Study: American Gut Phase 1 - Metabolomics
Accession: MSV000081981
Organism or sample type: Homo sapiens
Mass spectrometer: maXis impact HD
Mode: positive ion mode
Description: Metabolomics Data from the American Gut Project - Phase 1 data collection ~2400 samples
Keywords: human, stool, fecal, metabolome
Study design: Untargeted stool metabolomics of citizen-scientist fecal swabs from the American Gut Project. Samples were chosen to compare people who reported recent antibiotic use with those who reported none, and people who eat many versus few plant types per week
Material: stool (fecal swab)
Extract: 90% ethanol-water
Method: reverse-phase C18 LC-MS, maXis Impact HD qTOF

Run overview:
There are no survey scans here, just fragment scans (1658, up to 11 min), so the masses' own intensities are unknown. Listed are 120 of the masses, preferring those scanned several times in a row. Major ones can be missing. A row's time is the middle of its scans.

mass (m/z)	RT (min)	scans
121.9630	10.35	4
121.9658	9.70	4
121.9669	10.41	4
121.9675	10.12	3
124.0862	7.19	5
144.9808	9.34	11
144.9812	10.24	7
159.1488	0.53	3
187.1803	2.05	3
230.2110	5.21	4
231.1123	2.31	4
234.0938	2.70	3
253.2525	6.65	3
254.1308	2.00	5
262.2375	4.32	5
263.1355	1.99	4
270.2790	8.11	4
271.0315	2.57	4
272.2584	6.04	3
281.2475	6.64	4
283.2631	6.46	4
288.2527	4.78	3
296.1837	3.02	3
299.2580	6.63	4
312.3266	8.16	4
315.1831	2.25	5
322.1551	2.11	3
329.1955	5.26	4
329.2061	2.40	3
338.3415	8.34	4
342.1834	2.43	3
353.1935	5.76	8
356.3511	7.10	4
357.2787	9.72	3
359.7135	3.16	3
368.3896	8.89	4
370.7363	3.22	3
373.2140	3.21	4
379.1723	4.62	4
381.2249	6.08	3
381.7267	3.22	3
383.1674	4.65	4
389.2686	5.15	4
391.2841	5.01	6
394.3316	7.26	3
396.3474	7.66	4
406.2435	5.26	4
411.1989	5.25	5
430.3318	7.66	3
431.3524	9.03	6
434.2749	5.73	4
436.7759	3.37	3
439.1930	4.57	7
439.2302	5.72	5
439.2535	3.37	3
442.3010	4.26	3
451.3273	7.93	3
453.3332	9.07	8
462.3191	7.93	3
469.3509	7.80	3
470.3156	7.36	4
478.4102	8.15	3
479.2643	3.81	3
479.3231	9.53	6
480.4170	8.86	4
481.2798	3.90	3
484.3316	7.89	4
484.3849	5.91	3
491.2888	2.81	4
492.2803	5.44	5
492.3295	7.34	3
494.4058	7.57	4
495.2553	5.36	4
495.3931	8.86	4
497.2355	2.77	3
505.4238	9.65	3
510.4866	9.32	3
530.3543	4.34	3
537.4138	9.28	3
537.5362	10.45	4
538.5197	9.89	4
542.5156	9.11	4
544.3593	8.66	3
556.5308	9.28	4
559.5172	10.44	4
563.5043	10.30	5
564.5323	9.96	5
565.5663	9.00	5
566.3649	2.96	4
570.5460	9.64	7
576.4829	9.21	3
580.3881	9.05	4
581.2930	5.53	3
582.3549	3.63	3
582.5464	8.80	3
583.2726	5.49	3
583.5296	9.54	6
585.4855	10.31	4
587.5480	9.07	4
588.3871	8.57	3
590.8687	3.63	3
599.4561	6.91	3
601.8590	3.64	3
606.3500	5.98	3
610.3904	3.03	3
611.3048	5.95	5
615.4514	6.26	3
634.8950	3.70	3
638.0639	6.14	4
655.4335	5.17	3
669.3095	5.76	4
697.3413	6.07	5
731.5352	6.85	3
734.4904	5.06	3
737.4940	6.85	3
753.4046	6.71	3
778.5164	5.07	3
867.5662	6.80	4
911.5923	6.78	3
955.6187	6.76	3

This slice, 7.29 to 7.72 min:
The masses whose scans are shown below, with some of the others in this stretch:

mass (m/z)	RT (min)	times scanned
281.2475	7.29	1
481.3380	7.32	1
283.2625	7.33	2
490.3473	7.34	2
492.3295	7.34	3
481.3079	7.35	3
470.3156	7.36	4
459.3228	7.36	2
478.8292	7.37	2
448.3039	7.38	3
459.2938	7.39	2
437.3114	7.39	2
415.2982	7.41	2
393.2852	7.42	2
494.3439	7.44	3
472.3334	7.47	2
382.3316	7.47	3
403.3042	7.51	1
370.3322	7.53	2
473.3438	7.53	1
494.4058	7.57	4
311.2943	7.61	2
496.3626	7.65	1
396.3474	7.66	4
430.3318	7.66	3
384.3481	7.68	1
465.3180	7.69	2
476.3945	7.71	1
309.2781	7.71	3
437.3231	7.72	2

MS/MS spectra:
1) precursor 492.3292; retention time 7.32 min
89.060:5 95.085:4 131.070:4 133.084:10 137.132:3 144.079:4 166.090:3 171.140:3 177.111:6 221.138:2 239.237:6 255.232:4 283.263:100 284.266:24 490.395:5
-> Best ion formula, uncertain: C28H46NO6+. This scan alone may not settle the call. Estimated probability 0.73.
Annotated peaks:
- 239.237 C16H31O+
- 255.232 C16H31O2+
- 283.263 C18H35O2+

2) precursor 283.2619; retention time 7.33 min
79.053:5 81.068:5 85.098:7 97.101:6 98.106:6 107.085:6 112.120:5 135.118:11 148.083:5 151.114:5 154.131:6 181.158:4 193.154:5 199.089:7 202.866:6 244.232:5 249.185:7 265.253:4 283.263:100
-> Composition C18H35O2+; not identified further. This scan alone may not settle the call.

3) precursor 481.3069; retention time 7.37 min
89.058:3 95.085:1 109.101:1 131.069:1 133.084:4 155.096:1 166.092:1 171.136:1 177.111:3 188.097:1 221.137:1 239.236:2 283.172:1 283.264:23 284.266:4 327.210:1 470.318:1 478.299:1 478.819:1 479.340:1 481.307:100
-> Best ion formula, uncertain: C29H46KO3+. Another ion of the same compound would help confirm this. Estimated probability 0.55.
Annotated peaks:
- 239.236 C16H31O+
- 283.264 C18H35O2+
- 481.307 precursor

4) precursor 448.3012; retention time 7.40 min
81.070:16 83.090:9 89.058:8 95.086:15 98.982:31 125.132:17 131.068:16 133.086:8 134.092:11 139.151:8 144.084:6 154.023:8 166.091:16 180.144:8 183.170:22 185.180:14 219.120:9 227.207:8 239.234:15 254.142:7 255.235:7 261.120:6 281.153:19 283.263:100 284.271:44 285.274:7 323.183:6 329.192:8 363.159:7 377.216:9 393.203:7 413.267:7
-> Fragments with one fitting formula: 133.086 C6H13O3+, 125.132 C9H17+, 95.086 C7H11+, 81.070 C6H9+.

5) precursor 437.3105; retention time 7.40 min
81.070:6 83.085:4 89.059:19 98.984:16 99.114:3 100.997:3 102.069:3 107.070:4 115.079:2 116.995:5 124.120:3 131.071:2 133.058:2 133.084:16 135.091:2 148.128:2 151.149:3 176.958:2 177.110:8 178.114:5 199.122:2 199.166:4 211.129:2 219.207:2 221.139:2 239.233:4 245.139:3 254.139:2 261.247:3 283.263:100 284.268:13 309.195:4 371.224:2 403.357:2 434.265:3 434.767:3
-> Best ion formula, uncertain: C22H45O8+. This scan alone may not settle the call. Estimated probability 0.78.
Annotated peaks:
- 81.070 C6H9+
- 83.085 C6H11+
- 89.059 C4H9O2+
- 283.263 C18H35O2+

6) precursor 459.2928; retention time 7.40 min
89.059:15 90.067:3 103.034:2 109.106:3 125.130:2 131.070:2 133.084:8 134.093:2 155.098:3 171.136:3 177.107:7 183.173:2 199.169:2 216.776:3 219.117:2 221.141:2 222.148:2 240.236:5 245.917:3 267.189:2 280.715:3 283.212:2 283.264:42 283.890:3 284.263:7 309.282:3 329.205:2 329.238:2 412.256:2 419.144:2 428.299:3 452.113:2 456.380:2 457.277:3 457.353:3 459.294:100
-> Best ion formula, uncertain: C24H43O8+. This scan alone may not settle the call. Estimated probability 0.76.
Annotated peaks:
- 89.059 C4H9O2+
- 131.070 C6H11O3+
- 199.169 C12H23O2+
- 219.117 C17H15+
- 283.264 C18H35O2+
- 459.294 precursor

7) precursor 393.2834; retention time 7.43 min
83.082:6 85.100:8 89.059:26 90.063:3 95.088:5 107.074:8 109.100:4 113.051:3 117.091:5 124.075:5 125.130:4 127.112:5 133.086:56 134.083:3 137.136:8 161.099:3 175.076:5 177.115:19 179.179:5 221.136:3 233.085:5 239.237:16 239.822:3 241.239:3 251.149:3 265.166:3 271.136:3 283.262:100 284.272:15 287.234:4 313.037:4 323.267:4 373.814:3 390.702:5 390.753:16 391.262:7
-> Formula candidates: C20H41O7+ 0.37. Fragments with one fitting formula: 133.086 C6H13O3+, 127.112 C8H15O+, 89.059 C4H9O2+. Commonly read as 133.086 (polyethylene glycol unit), 89.059 (polyethylene glycol unit), though other structures fit.

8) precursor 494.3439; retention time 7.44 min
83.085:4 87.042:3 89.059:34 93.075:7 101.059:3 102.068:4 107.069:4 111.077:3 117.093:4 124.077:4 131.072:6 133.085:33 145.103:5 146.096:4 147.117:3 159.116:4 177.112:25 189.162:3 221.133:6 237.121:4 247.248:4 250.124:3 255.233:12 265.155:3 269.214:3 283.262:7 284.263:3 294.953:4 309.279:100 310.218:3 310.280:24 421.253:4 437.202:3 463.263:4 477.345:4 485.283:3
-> Best ion formula, uncertain: C28H48NO6+. This scan alone may not settle the call. Estimated probability 0.72.
Annotated peaks:
- 146.096 C10H12N+
- 159.116 C12H15+
- 221.133 C17H17+
- 255.233 C16H31O2+
- 283.262 C18H35O2+
- 309.279 C20H37O2+

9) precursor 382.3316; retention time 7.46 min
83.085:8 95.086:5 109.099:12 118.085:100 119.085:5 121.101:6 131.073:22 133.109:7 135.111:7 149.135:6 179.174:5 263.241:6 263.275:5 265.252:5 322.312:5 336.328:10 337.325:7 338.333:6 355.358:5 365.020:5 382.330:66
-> Tentatively the lipid FA 18:1 amide of valine (C23H43NO3, [M+H]+). Estimated probability 0.50.
Annotated peaks:
- 83.085 C6H11+
- 95.086 C7H11+
- 118.085 C5H12NO2+
- 119.085 C9H11+
- 121.101 C9H13+
- 131.073 C9H9N+•
- 265.252 C18H33O+
- 382.330 precursor

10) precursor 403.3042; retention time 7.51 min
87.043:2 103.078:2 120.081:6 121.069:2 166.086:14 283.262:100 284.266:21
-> Likely 2-[2-(2-hexadecanoyloxyethoxy)ethoxy]acetic acid, CCCCCCCCCCCCCCCC(=O)OCCOCCOCC(=O)O or a close isomer (C22H42O6, [M+H]+). Estimated probability 0.71.
Annotated peaks:
- 283.262 C18H35O2+

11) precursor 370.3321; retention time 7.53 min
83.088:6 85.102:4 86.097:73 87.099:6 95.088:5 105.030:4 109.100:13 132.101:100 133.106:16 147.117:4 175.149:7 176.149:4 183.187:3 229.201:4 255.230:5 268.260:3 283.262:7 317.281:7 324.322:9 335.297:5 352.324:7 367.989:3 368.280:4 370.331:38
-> Composition C22H44NO3+; not identified further. This scan alone may not settle the call. Estimated probability 0.97.
Annotated peaks:
- 86.097 C5H12N+
- 109.100 C8H13+
- 132.101 C6H14NO2+
- 147.117 C11H15+
- 283.262 C18H35O2+ (C4H9NO lost)
- 370.331 precursor

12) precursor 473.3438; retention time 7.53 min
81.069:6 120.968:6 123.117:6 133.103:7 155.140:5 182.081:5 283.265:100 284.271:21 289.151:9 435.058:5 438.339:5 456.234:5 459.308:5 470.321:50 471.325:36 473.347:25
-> Fragments with one fitting formula: 123.117 C9H15+, 81.069 C6H9+.

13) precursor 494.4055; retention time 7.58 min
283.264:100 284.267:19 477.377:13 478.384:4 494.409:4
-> Composition C26H56NO7+; not identified further. Some main peaks are unassigned, so the spectrum may be mixed.

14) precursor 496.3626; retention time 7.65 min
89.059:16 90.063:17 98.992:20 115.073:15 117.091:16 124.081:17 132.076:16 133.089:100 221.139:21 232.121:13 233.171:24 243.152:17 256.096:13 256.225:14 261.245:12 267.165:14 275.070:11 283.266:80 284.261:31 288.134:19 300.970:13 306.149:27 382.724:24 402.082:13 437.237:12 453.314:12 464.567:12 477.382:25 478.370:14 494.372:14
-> Best ion formula, uncertain: C28H50NO6+.

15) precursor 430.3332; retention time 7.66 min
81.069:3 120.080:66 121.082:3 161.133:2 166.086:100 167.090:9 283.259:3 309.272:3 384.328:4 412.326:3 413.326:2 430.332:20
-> Composition C27H44NO3+; not identified further. This scan alone may not settle the call. Estimated probability 0.97.
Annotated peaks:
- 120.080 C8H10N+
- 166.086 C9H12NO2+
- 430.332 precursor

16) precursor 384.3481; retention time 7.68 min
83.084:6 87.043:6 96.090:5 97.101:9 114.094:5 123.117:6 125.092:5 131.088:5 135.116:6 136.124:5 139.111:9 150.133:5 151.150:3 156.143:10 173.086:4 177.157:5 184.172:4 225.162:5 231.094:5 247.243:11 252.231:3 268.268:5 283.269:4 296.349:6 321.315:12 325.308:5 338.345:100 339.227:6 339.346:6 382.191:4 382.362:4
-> Best ion formula, uncertain: C23H46NO3+.

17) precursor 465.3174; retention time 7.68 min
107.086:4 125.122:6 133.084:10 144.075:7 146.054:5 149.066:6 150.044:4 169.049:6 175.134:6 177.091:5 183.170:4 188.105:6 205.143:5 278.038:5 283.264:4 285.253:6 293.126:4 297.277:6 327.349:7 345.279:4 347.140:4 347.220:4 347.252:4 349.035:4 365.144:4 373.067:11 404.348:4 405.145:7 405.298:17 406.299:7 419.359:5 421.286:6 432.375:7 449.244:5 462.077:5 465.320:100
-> Best ion formula, uncertain: C25H46NaO6+. This scan alone may not settle the call.

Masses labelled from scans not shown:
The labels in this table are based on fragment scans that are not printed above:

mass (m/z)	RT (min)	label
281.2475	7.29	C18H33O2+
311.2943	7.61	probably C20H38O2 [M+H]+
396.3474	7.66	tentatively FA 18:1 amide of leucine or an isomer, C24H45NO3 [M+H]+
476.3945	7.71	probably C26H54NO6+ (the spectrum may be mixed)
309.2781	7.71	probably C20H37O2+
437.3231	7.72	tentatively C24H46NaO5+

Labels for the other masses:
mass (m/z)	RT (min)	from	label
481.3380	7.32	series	probably an ethoxylated polymer, in a series 44.026 Da apart in neutral mass
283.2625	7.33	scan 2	probably C18H35O2+
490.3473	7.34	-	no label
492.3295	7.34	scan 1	tentatively C28H46NO6+
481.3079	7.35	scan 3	tentatively C29H46KO3+
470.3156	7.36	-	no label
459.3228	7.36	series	probably an ethoxylated polymer, in a series 44.026 Da apart in neutral mass
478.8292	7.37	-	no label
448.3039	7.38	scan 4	no label
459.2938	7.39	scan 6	tentatively C24H43O8+
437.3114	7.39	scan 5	tentatively C22H45O8+, in a PEG-type series, so probably a contaminant
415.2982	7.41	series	probably an ethoxylated polymer, in a series 44.026 Da apart in neutral mass
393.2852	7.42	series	probably an ethoxylated polymer, in a series 44.026 Da apart in neutral mass
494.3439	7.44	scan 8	tentatively C28H48NO6+
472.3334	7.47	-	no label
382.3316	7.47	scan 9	tentatively FA 18:1 amide of valine, C23H43NO3 [M+H]+
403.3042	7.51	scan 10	likely 2-[2-(2-hexadecanoyloxyethoxy)ethoxy]acetic acid or an isomer, C22H42O6 [M+H]+, usually a lab contaminant
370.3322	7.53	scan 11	probably C22H44NO3+
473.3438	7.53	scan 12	no label
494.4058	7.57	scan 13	probably C26H56NO7+ (the spectrum may be mixed)
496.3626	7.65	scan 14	tentatively C28H50NO6+
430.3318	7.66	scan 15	probably C27H44NO3+
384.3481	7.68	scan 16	tentatively C23H46NO3+
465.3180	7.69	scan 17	tentatively C25H46NaO6+